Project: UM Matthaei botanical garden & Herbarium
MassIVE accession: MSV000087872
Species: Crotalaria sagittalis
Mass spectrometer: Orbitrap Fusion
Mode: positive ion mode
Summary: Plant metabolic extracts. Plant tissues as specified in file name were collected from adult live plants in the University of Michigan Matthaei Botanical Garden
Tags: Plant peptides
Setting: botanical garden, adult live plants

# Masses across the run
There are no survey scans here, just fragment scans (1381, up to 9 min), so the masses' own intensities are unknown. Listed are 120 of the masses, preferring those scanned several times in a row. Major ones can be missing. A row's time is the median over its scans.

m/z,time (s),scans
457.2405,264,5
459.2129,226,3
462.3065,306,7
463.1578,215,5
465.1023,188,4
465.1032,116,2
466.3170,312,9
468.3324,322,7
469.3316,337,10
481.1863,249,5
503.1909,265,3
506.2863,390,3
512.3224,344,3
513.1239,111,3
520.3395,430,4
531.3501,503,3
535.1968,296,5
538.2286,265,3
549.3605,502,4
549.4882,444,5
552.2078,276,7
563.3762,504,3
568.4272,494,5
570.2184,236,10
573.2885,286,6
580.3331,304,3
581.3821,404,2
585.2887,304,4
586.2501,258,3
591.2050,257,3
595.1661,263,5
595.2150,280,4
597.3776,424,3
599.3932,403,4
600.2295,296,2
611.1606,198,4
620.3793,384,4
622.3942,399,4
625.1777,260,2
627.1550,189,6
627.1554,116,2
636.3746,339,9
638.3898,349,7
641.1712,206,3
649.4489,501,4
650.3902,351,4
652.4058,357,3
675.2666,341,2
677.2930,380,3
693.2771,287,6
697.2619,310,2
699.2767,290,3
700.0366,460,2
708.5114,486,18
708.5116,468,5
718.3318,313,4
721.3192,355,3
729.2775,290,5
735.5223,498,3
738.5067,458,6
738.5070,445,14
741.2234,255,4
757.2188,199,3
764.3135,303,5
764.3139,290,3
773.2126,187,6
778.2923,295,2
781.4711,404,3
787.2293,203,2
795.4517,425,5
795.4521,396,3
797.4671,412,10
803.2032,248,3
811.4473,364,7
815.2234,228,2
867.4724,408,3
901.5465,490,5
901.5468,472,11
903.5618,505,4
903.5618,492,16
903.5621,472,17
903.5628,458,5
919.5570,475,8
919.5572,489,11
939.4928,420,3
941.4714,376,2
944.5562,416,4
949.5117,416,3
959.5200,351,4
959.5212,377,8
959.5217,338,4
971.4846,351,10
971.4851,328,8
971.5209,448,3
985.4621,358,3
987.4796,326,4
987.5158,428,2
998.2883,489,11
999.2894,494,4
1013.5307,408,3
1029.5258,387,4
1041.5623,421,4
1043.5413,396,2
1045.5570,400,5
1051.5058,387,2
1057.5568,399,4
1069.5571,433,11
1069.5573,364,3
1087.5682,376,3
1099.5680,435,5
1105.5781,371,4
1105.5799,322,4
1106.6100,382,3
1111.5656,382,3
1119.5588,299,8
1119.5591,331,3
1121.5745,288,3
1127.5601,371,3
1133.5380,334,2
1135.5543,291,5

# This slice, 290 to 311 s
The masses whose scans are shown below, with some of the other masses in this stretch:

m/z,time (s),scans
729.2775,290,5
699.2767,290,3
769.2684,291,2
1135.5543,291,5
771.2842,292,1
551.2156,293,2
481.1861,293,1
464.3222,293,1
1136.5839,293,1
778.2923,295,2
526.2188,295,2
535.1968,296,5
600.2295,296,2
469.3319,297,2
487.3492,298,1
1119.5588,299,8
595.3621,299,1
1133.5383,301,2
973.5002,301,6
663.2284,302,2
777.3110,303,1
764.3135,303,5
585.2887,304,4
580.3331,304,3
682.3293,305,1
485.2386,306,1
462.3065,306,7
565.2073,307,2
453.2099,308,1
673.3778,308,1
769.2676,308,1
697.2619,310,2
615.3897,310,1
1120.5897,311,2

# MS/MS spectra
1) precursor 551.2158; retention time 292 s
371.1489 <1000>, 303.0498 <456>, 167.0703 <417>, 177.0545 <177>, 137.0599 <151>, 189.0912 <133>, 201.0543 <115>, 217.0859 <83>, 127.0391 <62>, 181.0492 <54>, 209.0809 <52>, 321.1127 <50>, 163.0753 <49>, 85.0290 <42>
Best ion formula, uncertain: C27H35O12+.
Peak formulas, by exact mass:
85.0290 = C4H5O2+
127.0391 = C6H7O3+
137.0599 = C8H9O2+
163.0753 = C10H11O2+
167.0703 = C9H11O3+
177.0545 = C10H9O3+
181.0492 = C9H9O4+
189.0912 = C12H13O2+
201.0543 = C12H9O3+
209.0809 = C11H13O4+
217.0859 = C13H13O3+
303.0498 = C15H11O7+
371.1489 = C21H23O6+

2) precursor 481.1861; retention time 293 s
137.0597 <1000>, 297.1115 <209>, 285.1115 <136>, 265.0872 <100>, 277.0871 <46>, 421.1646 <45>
Best ion formula, uncertain: C27H29O8+.
Peak formulas, by exact mass:
137.0597 = C8H9O2+
265.0872 = C17H13O3+
277.0871 = C18H13O3+
285.1115 = C17H17O4+
297.1115 = C18H17O4+
421.1646 = C25H25O6+ (loss of C2H4O2)

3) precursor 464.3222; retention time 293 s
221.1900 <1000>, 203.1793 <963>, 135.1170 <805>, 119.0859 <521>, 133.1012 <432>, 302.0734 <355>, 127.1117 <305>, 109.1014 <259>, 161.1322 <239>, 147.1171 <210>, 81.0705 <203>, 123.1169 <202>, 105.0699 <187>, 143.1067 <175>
Likely formula C23H42O8 ([M+NH4]+, ion C23H46NO8+).
Peak formulas, by exact mass:
81.0705 = C6H9+
105.0699 = C8H9+
109.1014 = C8H13+
119.0859 = C9H11+
123.1169 = C9H15+
127.1117 = C8H15O+
133.1012 = C10H13+
135.1170 = C10H15+
143.1067 = C8H15O2+
147.1171 = C11H15+
161.1322 = C12H17+
203.1793 = C15H23+
221.1900 = C15H25O+

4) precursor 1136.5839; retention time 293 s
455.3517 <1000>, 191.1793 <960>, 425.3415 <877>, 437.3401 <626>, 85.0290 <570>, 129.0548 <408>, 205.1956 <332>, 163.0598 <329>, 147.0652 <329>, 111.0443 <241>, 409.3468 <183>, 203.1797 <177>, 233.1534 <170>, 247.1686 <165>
[M+NH4]+ of C54H86O24; a weak lead is Lablaboside B, CC1OC(OC2C(OC3C(OC4CCC5(C)C(CCC6(C)C5CC=C5C7CC(C)(C)CCC7(C(=O)OC7OC(CO)C(O)C(O)C7O)CCC56C)C4(C)CO)OC(C(=O)O)C(O)C3O)OC(CO)C(O)C2O)C(O)C(O)C1O or something close to it. Class: Prenol lipids.
Peak formulas, by exact mass:
85.0290 = C4H5O2+
111.0443 = C6H7O2+
129.0548 = C6H9O3+
147.0652 = C6H11O4+
163.0598 = C6H11O5+
191.1793 = C14H23+
203.1797 = C15H23+
205.1956 = C15H25+
233.1534 = C15H21O2+
247.1686 = C16H23O2+
409.3468 = C29H45O+
425.3415 = C29H45O2+
437.3401 = C30H45O2+
455.3517 = C30H47O3+

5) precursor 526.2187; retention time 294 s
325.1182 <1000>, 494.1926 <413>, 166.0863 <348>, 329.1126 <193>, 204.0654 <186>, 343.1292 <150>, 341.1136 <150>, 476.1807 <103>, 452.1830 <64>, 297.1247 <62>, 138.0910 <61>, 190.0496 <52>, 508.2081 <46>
Likely formula C27H31N3O8 ([M+H]+, ion C27H32N3O8+). Class: Tetrapyrroles and derivatives.
Peak formulas, by exact mass:
138.0910 = C8H12NO+
166.0863 = C9H12NO2+
190.0496 = C10H8NO3+
204.0654 = C11H10NO3+
297.1247 = C17H17N2O3+
325.1182 = C18H17N2O4+
329.1126 = C17H17N2O5+
341.1136 = C18H17N2O5+
343.1292 = C18H19N2O5+
452.1830 = C24H26N3O6+ (loss of C3H6O2)
476.1807 = C26H26N3O6+
494.1926 = C26H28N3O7+ (loss of CH4O)
508.2081 = C27H30N3O7+ (loss of H2O)

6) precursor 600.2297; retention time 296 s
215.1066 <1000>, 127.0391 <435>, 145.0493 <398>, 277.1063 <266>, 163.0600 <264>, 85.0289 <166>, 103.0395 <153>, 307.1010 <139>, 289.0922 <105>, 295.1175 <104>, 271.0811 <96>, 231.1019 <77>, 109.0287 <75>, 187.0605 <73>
Likely formula C27H34O14 ([M+NH4]+, ion C27H38NO14+).
Peak formulas, by exact mass:
85.0289 = C4H5O2+
103.0395 = C4H7O3+
109.0287 = C6H5O2+
127.0391 = C6H7O3+
145.0493 = C6H9O4+
163.0600 = C6H11O5+
187.0605 = C8H11O5+
215.1066 = C14H15O2+
231.1019 = C14H15O3+
271.0811 = C12H15O7+
277.1063 = C15H17O5+
289.0922 = C12H17O8+
295.1175 = C15H19O6+
307.1010 = C22H13NO+•

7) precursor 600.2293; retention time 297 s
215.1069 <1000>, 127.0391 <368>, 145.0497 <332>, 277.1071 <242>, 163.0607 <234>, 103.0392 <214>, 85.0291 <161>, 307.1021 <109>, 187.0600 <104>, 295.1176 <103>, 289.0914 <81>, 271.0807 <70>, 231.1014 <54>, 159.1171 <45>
Likely formula C27H34O14 ([M+NH4]+, ion C27H38NO14+).
Peak formulas, by exact mass:
85.0291 = C4H5O2+
103.0392 = C4H7O3+
127.0391 = C6H7O3+
145.0497 = C6H9O4+
159.1171 = C12H15+
163.0607 = C6H11O5+
187.0600 = C8H11O5+
215.1069 = C14H15O2+
231.1014 = C14H15O3+
271.0807 = C12H15O7+
277.1071 = C15H17O5+
289.0914 = C12H17O8+
295.1176 = C15H19O6+
307.1021 = C12H19O9+

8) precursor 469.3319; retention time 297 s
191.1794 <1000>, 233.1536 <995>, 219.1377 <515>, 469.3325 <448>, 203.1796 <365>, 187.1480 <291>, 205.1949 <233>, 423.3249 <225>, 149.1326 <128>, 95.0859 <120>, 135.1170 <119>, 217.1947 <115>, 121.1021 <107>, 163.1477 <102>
Composition C30H45O4+; not identified further. Class: Prenol lipids.
Peak formulas, by exact mass:
95.0859 = C7H11+
121.1021 = C9H13+
135.1170 = C10H15+
163.1477 = C12H19+
187.1480 = C14H19+
191.1794 = C14H23+
203.1796 = C15H23+
205.1949 = C15H25+
217.1947 = C16H25+
219.1377 = C14H19O2+
233.1536 = C15H21O2+
423.3249 = C29H43O2+ (loss of CH2O2)
469.3325 = C30H45O4+ (precursor)

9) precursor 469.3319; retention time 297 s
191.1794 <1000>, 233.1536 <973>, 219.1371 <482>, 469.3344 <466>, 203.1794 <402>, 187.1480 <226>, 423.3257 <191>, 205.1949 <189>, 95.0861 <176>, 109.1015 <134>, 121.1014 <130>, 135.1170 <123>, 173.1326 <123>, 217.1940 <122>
Composition C30H45O4+; not identified further. Class: Prenol lipids.
Peak formulas, by exact mass:
95.0861 = C7H11+
109.1015 = C8H13+
121.1014 = C9H13+
135.1170 = C10H15+
173.1326 = C13H17+
187.1480 = C14H19+
191.1794 = C14H23+
203.1794 = C15H23+
205.1949 = C15H25+
219.1371 = C14H19O2+
233.1536 = C15H21O2+
423.3257 = C29H43O2+ (loss of CH2O2)
469.3344 = C30H45O4+ (precursor)

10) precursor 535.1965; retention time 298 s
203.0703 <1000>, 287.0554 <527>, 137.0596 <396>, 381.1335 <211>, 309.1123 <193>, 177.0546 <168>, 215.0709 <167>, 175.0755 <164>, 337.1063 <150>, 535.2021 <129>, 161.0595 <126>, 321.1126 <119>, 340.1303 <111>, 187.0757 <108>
Likely formula C30H30O9 ([M+H]+, ion C30H31O9+).
Structure candidates for C30H30O9 [M+H]+, most likely first:
0.32 COc1cc(C2Oc3c(OC)cc(C4Oc5c(OC)cc(C=CC=O)cc5C4CO)cc3C2CO)ccc1O
0.68 none of these
Peak formulas, by exact mass:
137.0596 = C8H9O2+
161.0595 = C10H9O2+
175.0755 = C11H11O2+
177.0546 = C10H9O3+
187.0757 = C12H11O2+
203.0703 = C12H11O3+
215.0709 = C13H11O3+
287.0554 = C15H11O6+
309.1123 = C19H17O4+
321.1126 = C20H17O4+
337.1063 = C20H17O5+
340.1303 = C20H20O5+•
381.1335 = C22H21O6+
535.2021 = C30H31O9+ (precursor)

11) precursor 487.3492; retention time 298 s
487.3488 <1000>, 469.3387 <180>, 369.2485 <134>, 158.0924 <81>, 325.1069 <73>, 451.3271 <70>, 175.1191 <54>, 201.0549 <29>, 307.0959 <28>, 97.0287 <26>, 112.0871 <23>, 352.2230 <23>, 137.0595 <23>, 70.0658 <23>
Likely formula C24H46N4O6 ([M+H]+, ion C24H47N4O6+). Class: Carboxylic acids and derivatives.
Peak formulas, by exact mass:
70.0658 = C4H8N+
97.0287 = C5H5O2+
112.0871 = C5H10N3+
137.0595 = C8H9O2+
158.0924 = C6H12N3O2+
175.1191 = C6H15N4O2+
201.0549 = C12H9O3+
352.2230 = C20H32O5+•
369.2485 = C18H33N4O4+
451.3271 = C24H43N4O4+ (loss of 2 H2O)
469.3387 = C24H45N4O5+ (loss of H2O)
487.3488 = C24H47N4O6+ (precursor)

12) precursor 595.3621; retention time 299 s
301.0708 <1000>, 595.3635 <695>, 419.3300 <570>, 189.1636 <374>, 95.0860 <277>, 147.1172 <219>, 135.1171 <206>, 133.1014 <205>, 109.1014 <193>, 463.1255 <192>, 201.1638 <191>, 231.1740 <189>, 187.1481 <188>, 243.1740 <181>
Composition C36H51O7+; not identified further.
Peak formulas, by exact mass:
95.0860 = C7H11+
109.1014 = C8H13+
133.1014 = C10H13+
135.1171 = C10H15+
147.1172 = C11H15+
187.1481 = C14H19+
189.1636 = C14H21+
201.1638 = C15H21+
231.1740 = C16H23O+
243.1740 = C17H23O+
301.0708 = C16H13O6+
419.3300 = C30H43O+
595.3635 = C36H51O7+ (precursor)

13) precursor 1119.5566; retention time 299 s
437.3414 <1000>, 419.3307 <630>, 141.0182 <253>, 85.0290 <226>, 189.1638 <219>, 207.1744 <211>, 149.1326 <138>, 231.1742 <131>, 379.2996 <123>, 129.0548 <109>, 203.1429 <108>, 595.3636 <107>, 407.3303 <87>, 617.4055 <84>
[M+H]+ of C54H86O24; a weak lead is Lablaboside B, CC1OC(OC2C(OC3C(OC4CCC5(C)C(CCC6(C)C5CC=C5C7CC(C)(C)CCC7(C(=O)OC7OC(CO)C(O)C(O)C7O)CCC56C)C4(C)CO)OC(C(=O)O)C(O)C3O)OC(CO)C(O)C2O)C(O)C(O)C1O or something close to it. Class: Prenol lipids.
Peak formulas, by exact mass:
85.0290 = C4H5O2+
129.0548 = C6H9O3+
141.0182 = C6H5O4+
189.1638 = C14H21+
203.1429 = C14H19O+
207.1744 = C14H23O+
231.1742 = C16H23O+
379.2996 = C27H39O+
407.3303 = C29H43O+
419.3307 = C30H43O+
437.3414 = C30H45O2+
617.4055 = C36H57O8+

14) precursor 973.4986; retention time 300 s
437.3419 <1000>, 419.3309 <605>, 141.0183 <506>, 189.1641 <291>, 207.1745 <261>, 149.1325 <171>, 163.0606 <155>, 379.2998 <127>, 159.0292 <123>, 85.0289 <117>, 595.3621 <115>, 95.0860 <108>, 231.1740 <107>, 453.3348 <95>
[M+H]+ of C48H76O20; a weak lead is CC1(COC2OC(CO)C(O)C(O)C2O)CC(=O)C2(C)CCC3(C)C(=CCC4C5(C)CCC(OC6OC(C(=O)O)C(O)C(O)C6OC6OC(CO)C(O)C(O)C6O)C(C)(CO)C5CCC43C)C2C1 or something close to it.
Peak formulas, by exact mass:
85.0289 = C4H5O2+
95.0860 = C7H11+
141.0183 = C6H5O4+
159.0292 = C6H7O5+
163.0606 = C6H11O5+
189.1641 = C14H21+
207.1745 = C14H23O+
231.1740 = C16H23O+
379.2998 = C27H39O+
419.3309 = C30H43O+
437.3419 = C30H45O2+
453.3348 = C30H45O3+
595.3621 = C36H51O7+

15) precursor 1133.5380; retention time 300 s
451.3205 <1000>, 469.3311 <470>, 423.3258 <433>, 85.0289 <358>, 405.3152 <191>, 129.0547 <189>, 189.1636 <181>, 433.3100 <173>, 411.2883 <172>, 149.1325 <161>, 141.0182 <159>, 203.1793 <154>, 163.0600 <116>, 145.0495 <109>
Composition C54H85O25+; not identified further.
Peak formulas, by exact mass:
85.0289 = C4H5O2+
129.0547 = C6H9O3+
141.0182 = C6H5O4+
145.0495 = C6H9O4+
163.0600 = C6H11O5+
189.1636 = C14H21+
203.1793 = C15H23+
405.3152 = C29H41O+
411.2883 = C27H39O3+
423.3258 = C29H43O2+
433.3100 = C30H41O2+
451.3205 = C30H43O3+
469.3311 = C30H45O4+

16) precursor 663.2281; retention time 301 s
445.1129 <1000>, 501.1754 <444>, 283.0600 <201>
Likely formula C32H38O15 ([M+H]+, ion C32H39O15+). Class: Isoflavonoids.
Peak formulas, by exact mass:
283.0600 = C16H11O5+
445.1129 = C22H21O10+
501.1754 = C26H29O10+

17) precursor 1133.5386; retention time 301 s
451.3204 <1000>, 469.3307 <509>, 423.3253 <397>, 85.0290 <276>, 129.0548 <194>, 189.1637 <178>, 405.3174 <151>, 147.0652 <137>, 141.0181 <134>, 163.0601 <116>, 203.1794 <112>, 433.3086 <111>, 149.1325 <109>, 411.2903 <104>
Likely formula C54H84O25 ([M+H]+, ion C54H85O25+).
Peak formulas, by exact mass:
85.0290 = C4H5O2+
129.0548 = C6H9O3+
141.0181 = C6H5O4+
147.0652 = C6H11O4+
163.0601 = C6H11O5+
189.1637 = C14H21+
203.1794 = C15H23+
405.3174 = C29H41O+
411.2903 = C27H39O3+
423.3253 = C29H43O2+
433.3086 = C30H41O2+
451.3204 = C30H43O3+
469.3307 = C30H45O4+

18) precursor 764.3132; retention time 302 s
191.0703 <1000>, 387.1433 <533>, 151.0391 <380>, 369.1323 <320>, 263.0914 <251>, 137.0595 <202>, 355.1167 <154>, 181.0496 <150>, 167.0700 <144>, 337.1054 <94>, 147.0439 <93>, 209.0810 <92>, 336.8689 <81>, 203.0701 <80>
[M+NH4]+ of C37H46O16; a weak lead is COc1cc(C2OC(c3cc(OC)c(OC(CO)C(O)c4ccc(OC5OC(CO)C(O)C(O)C5O)c(OC)c4)c(OC)c3)C3COCC23)ccc1O or something close to it. Class: Lignan glycosides.
Peak formulas, by exact mass:
137.0595 = C8H9O2+
147.0439 = C9H7O2+
151.0391 = C8H7O3+
167.0700 = C9H11O3+
181.0496 = C9H9O4+
191.0703 = C11H11O3+
203.0701 = C12H11O3+
209.0810 = C11H13O4+
263.0914 = C14H15O5+
355.1167 = C20H19O6+
369.1323 = C21H21O6+
387.1433 = C21H23O7+

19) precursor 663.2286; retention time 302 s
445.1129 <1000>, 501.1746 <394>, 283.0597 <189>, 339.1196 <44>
Likely formula C32H38O15 ([M+H]+, ion C32H39O15+). Class: Isoflavonoids.
Peak formulas, by exact mass:
283.0597 = C16H11O5+
445.1129 = C22H21O10+
501.1746 = C26H29O10+

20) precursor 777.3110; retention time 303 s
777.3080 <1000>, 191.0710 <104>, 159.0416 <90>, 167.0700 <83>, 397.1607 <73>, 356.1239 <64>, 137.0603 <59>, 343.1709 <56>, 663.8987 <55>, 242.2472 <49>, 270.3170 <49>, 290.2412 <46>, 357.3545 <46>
Likely formula C40H50O14 ([M+Na]+, ion C40H50NaO14+). A better scan would help confirm this.
Structure candidates for C40H50O14 [M+Na]+, most likely first:
0.32 COc1cc(C(O)C(CO)Oc2ccc(CC(CO)C(CO)Cc3ccc(OC(CO)C(O)c4ccc(O)c(OC)c4)c(OC)c3)cc2OC)ccc1O
0.68 none of these
Peak formulas, by exact mass:
137.0603 = C8H9O2+
159.0416 = C8H8NaO2+
167.0700 = C9H11O3+
191.0710 = C11H11O3+
343.1709 = C24H23O2+
777.3080 = C40H50NaO14+ (precursor)

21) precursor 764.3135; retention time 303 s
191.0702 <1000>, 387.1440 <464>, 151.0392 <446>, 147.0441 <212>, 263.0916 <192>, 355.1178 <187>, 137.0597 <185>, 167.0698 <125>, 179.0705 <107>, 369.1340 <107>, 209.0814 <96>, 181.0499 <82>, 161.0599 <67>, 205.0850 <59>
[M+NH4]+ of C37H46O16; a weak lead is COc1cc(C2OC(c3cc(OC)c(OC(CO)C(O)c4ccc(OC5OC(CO)C(O)C(O)C5O)c(OC)c4)c(OC)c3)C3COCC23)ccc1O or something close to it. Class: Lignan glycosides.
Peak formulas, by exact mass:
137.0597 = C8H9O2+
147.0441 = C9H7O2+
151.0392 = C8H7O3+
161.0599 = C10H9O2+
167.0698 = C9H11O3+
179.0705 = C10H11O3+
181.0499 = C9H9O4+
191.0702 = C11H11O3+
209.0814 = C11H13O4+
263.0916 = C14H15O5+
355.1178 = C20H19O6+
369.1340 = C21H21O6+
387.1440 = C21H23O7+

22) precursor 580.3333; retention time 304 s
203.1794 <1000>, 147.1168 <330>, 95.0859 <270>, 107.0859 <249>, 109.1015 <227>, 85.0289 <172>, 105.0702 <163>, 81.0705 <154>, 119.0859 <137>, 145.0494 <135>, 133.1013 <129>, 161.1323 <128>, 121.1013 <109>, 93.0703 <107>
Likely formula C27H46O12 ([M+NH4]+, ion C27H50NO12+).
Peak formulas, by exact mass:
81.0705 = C6H9+
85.0289 = C4H5O2+
93.0703 = C7H9+
95.0859 = C7H11+
105.0702 = C8H9+
107.0859 = C8H11+
109.1015 = C8H13+
119.0859 = C9H11+
121.1013 = C9H13+
133.1013 = C10H13+
145.0494 = C6H9O4+
147.1168 = C11H15+
161.1323 = C12H17+
203.1794 = C15H23+

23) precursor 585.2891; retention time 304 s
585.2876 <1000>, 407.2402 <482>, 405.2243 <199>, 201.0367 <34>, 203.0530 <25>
Appears at about the same time as scan 22, and the two masses fit one molecule, C27H46O12, as [M+NH4]+ there and [M+Na]+ here. So this ion is probably C27H46NaO12+.
Peak formulas, by exact mass:
201.0367 = C6H10NaO6+
203.0530 = C6H12NaO6+
405.2243 = C21H34NaO6+
407.2402 = C21H36NaO6+
585.2876 = C27H46NaO12+ (precursor)

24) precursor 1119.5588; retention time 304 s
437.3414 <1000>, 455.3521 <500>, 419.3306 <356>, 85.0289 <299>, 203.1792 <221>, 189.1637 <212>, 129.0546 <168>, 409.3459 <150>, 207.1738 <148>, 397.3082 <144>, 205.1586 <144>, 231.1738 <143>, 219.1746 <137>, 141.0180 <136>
[M+H]+ of C54H86O24; a weak lead is Lablaboside B, CC1OC(OC2C(OC3C(OC4CCC5(C)C(CCC6(C)C5CC=C5C7CC(C)(C)CCC7(C(=O)OC7OC(CO)C(O)C(O)C7O)CCC56C)C4(C)CO)OC(C(=O)O)C(O)C3O)OC(CO)C(O)C2O)C(O)C(O)C1O or something close to it. Class: Prenol lipids.
Peak formulas, by exact mass:
85.0289 = C4H5O2+
129.0546 = C6H9O3+
141.0180 = C6H5O4+
189.1637 = C14H21+
203.1792 = C15H23+
205.1586 = C14H21O+
207.1738 = C14H23O+
219.1746 = C15H23O+
231.1738 = C16H23O+
409.3459 = C29H45O+
419.3306 = C30H43O+
437.3414 = C30H45O2+
455.3521 = C30H47O3+

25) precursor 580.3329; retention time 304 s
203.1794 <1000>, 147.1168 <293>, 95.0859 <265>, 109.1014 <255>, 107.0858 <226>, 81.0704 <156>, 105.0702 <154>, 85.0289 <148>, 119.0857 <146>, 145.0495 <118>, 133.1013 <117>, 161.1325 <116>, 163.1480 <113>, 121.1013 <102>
Likely formula C27H46O12 ([M+NH4]+, ion C27H50NO12+). Class: Prenol lipids.
Peak formulas, by exact mass:
81.0704 = C6H9+
85.0289 = C4H5O2+
95.0859 = C7H11+
105.0702 = C8H9+
107.0858 = C8H11+
109.1014 = C8H13+
119.0857 = C9H11+
121.1013 = C9H13+
133.1013 = C10H13+
145.0495 = C6H9O4+
147.1168 = C11H15+
161.1325 = C12H17+
163.1480 = C12H19+
203.1794 = C15H23+

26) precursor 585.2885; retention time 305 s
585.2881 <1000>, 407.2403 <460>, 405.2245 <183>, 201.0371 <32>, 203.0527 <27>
Appears at about the same time as scan 22, and together they fit one molecule, C27H46O12, as [M+NH4]+ there and [M+Na]+ here. The ion is then C27H46NaO12+.
Peak formulas, by exact mass:
201.0371 = C6H10NaO6+
203.0527 = C6H12NaO6+
405.2245 = C21H34NaO6+
407.2403 = C21H36NaO6+
585.2881 = C27H46NaO12+ (precursor)

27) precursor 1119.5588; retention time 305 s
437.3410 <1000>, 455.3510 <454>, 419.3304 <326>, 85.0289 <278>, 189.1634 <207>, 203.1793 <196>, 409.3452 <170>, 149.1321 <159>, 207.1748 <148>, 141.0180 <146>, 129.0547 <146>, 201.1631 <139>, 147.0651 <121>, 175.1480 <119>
[M+H]+ of C54H86O24; a weak lead is Lablaboside B, CC1OC(OC2C(OC3C(OC4CCC5(C)C(CCC6(C)C5CC=C5C7CC(C)(C)CCC7(C(=O)OC7OC(CO)C(O)C(O)C7O)CCC56C)C4(C)CO)OC(C(=O)O)C(O)C3O)OC(CO)C(O)C2O)C(O)C(O)C1O or something close to it. Class: Prenol lipids.
Peak formulas, by exact mass:
85.0289 = C4H5O2+
129.0547 = C6H9O3+
141.0180 = C6H5O4+
147.0651 = C6H11O4+
175.1480 = C13H19+
189.1634 = C14H21+
201.1631 = C15H21+
203.1793 = C15H23+
207.1748 = C14H23O+
409.3452 = C29H45O+
419.3304 = C30H43O+
437.3410 = C30H45O2+
455.3510 = C30H47O3+

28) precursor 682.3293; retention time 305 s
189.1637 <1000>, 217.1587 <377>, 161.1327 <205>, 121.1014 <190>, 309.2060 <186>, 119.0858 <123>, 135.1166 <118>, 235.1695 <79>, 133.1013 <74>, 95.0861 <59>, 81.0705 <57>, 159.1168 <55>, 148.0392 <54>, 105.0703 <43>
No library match. Tentative formulas, best first: C30H52NO16+ 0.73. The first would be C30H48O16 as [M+NH4]+. Assuming C30H52NO16+: assigned product ions: 309.2060 C18H29O4+, 235.1695 C15H23O2+, 217.1587 C15H21O+, 189.1637 C14H21+, 161.1327 C12H17+, 159.1168 C12H15+, 135.1166 C10H15+, 133.1013 C10H13+, 121.1014 C9H13+, 119.0858 C9H11+, 105.0703 C8H9+, 95.0861 C7H11+, 81.0705 C6H9+.

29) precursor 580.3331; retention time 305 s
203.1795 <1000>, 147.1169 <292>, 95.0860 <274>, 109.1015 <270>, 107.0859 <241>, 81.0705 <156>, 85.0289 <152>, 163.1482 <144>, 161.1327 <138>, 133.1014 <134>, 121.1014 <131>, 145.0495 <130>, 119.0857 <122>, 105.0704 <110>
Likely formula C27H46O12 ([M+NH4]+, ion C27H50NO12+). Class: Prenol lipids.
Peak formulas, by exact mass:
81.0705 = C6H9+
85.0289 = C4H5O2+
95.0860 = C7H11+
105.0704 = C8H9+
107.0859 = C8H11+
109.1015 = C8H13+
119.0857 = C9H11+
121.1014 = C9H13+
133.1014 = C10H13+
145.0495 = C6H9O4+
147.1169 = C11H15+
161.1327 = C12H17+
163.1482 = C12H19+
203.1795 = C15H23+

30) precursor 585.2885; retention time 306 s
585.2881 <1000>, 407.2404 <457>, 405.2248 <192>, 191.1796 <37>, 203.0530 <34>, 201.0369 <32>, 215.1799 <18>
Comes out with scan 22, and the two masses fit one molecule, C27H46O12, as [M+NH4]+ there and [M+Na]+ here. So this ion is probably C27H46NaO12+.
Peak formulas, by exact mass:
191.1796 = C14H23+
201.0369 = C6H10NaO6+
203.0530 = C6H12NaO6+
215.1799 = C16H23+
405.2248 = C21H34NaO6+
407.2404 = C21H36NaO6+
585.2881 = C27H46NaO12+ (precursor)

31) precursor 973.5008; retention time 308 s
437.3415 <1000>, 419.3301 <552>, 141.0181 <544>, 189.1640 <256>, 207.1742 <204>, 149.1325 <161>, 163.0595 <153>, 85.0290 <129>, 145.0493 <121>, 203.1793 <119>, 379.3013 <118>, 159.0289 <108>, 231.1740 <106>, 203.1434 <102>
[M+H]+ of C48H76O20; a weak lead is CC1(COC2OC(CO)C(O)C(O)C2O)CC(=O)C2(C)CCC3(C)C(=CCC4C5(C)CCC(OC6OC(C(=O)O)C(O)C(O)C6OC6OC(CO)C(O)C(O)C6O)C(C)(CO)C5CCC43C)C2C1 or something close to it.
Peak formulas, by exact mass:
85.0290 = C4H5O2+
141.0181 = C6H5O4+
145.0493 = C6H9O4+
159.0289 = C6H7O5+
163.0595 = C6H11O5+
189.1640 = C14H21+
203.1434 = C14H19O+
203.1793 = C15H23+
207.1742 = C14H23O+
231.1740 = C16H23O+
379.3013 = C27H39O+
419.3301 = C30H43O+
437.3415 = C30H45O2+

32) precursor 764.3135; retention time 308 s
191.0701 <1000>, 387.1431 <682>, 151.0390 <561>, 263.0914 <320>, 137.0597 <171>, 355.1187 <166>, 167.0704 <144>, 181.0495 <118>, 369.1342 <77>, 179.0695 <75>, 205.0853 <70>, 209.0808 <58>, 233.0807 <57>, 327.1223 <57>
[M+NH4]+ of C37H46O16; a weak lead is COc1cc(C2OC(c3cc(OC)c(OC(CO)C(O)c4ccc(OC5OC(CO)C(O)C(O)C5O)c(OC)c4)c(OC)c3)C3COCC23)ccc1O or something close to it. Class: Lignan glycosides.
Peak formulas, by exact mass:
137.0597 = C8H9O2+
151.0390 = C8H7O3+
167.0704 = C9H11O3+
179.0695 = C10H11O3+
181.0495 = C9H9O4+
191.0701 = C11H11O3+
205.0853 = C12H13O3+
209.0808 = C11H13O4+
233.0807 = C13H13O4+
263.0914 = C14H15O5+
327.1223 = C19H19O5+
355.1187 = C20H19O6+
369.1342 = C21H21O6+
387.1431 = C21H23O7+

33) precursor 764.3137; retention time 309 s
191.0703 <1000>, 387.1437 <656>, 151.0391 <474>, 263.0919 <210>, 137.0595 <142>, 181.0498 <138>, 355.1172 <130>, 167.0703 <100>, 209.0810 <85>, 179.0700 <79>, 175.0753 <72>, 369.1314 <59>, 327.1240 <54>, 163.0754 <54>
[M+NH4]+ of C37H46O16; a weak lead is COc1cc(C2OC(c3cc(OC)c(OC(CO)C(O)c4ccc(OC5OC(CO)C(O)C(O)C5O)c(OC)c4)c(OC)c3)C3COCC23)ccc1O or something close to it. Class: Lignan glycosides.
Peak formulas, by exact mass:
137.0595 = C8H9O2+
151.0391 = C8H7O3+
163.0754 = C10H11O2+
167.0703 = C9H11O3+
175.0753 = C11H11O2+
179.0700 = C10H11O3+
181.0498 = C9H9O4+
191.0703 = C11H11O3+
209.0810 = C11H13O4+
263.0919 = C14H15O5+
327.1240 = C19H19O5+
355.1172 = C20H19O6+
387.1437 = C21H23O7+

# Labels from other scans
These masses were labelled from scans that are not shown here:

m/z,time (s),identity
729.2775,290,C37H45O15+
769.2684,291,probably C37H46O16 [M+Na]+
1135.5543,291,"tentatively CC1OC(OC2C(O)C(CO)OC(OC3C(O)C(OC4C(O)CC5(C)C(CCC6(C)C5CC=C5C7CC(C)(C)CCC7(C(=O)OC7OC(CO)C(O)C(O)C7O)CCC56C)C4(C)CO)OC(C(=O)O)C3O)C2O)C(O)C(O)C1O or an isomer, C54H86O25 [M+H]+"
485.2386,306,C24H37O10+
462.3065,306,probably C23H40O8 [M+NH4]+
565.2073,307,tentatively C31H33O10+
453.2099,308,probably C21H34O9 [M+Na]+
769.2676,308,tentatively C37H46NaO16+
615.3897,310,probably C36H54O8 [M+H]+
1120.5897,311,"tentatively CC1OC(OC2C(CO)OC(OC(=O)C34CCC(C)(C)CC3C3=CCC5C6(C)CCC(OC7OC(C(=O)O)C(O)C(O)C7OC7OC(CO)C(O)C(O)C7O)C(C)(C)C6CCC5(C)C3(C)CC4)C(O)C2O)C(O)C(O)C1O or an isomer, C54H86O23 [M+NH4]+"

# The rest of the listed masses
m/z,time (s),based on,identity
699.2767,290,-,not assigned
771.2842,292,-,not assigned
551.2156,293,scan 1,tentatively C27H35O12+
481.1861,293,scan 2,tentatively C27H29O8+
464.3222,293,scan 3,probably C23H42O8 [M+NH4]+
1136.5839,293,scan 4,"tentatively Lablaboside B or an isomer, C54H86O24 [M+NH4]+"
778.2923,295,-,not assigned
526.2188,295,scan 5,probably C27H31N3O8 [M+H]+
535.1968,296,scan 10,probably C30H30O9 [M+H]+
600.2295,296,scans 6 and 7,probably C27H34O14 [M+NH4]+
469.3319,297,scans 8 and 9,C30H45O4+
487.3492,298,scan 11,probably C24H46N4O6 [M+H]+
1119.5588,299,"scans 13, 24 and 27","tentatively Lablaboside B or an isomer, C54H86O24 [M+H]+"
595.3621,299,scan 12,C36H51O7+
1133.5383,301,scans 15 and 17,probably C54H84O25 [M+H]+
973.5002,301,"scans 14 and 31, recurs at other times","tentatively CC1(COC2OC(CO)C(O)C(O)C2O)CC(=O)C2(C)CCC3(C)C(=CCC4C5(C)CCC(OC6OC(C(=O)O)C(O)C(O)C6OC6OC(CO)C(O)C(O)C6O)C(C)(CO)C5CCC43C)C2C1 or an isomer, C48H76O20 [M+H]+ (perhaps background, or a peak's tail)"
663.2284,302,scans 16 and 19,probably C32H38O15 [M+H]+
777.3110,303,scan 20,probably C40H50O14 [M+Na]+
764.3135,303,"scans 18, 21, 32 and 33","tentatively COc1cc(C2OC(c3cc(OC)c(OC(CO)C(O)c4ccc(OC5OC(CO)C(O)C(O)C5O)c(OC)c4)c(OC)c3)C3COCC23)ccc1O or an isomer, C37H46O16 [M+NH4]+"
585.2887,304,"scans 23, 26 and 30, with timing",probably [M+Na]+ of the molecule that gives 580.3331 (C27H46O12)
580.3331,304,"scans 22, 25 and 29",probably C27H46O12 [M+NH4]+
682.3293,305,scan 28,not assigned
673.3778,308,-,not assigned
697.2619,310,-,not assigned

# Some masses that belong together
- At 304 s, 2 masses probably come from one molecule, C27H46O12: 580.3331 [M+NH4]+ and 585.2887 [M+Na]+.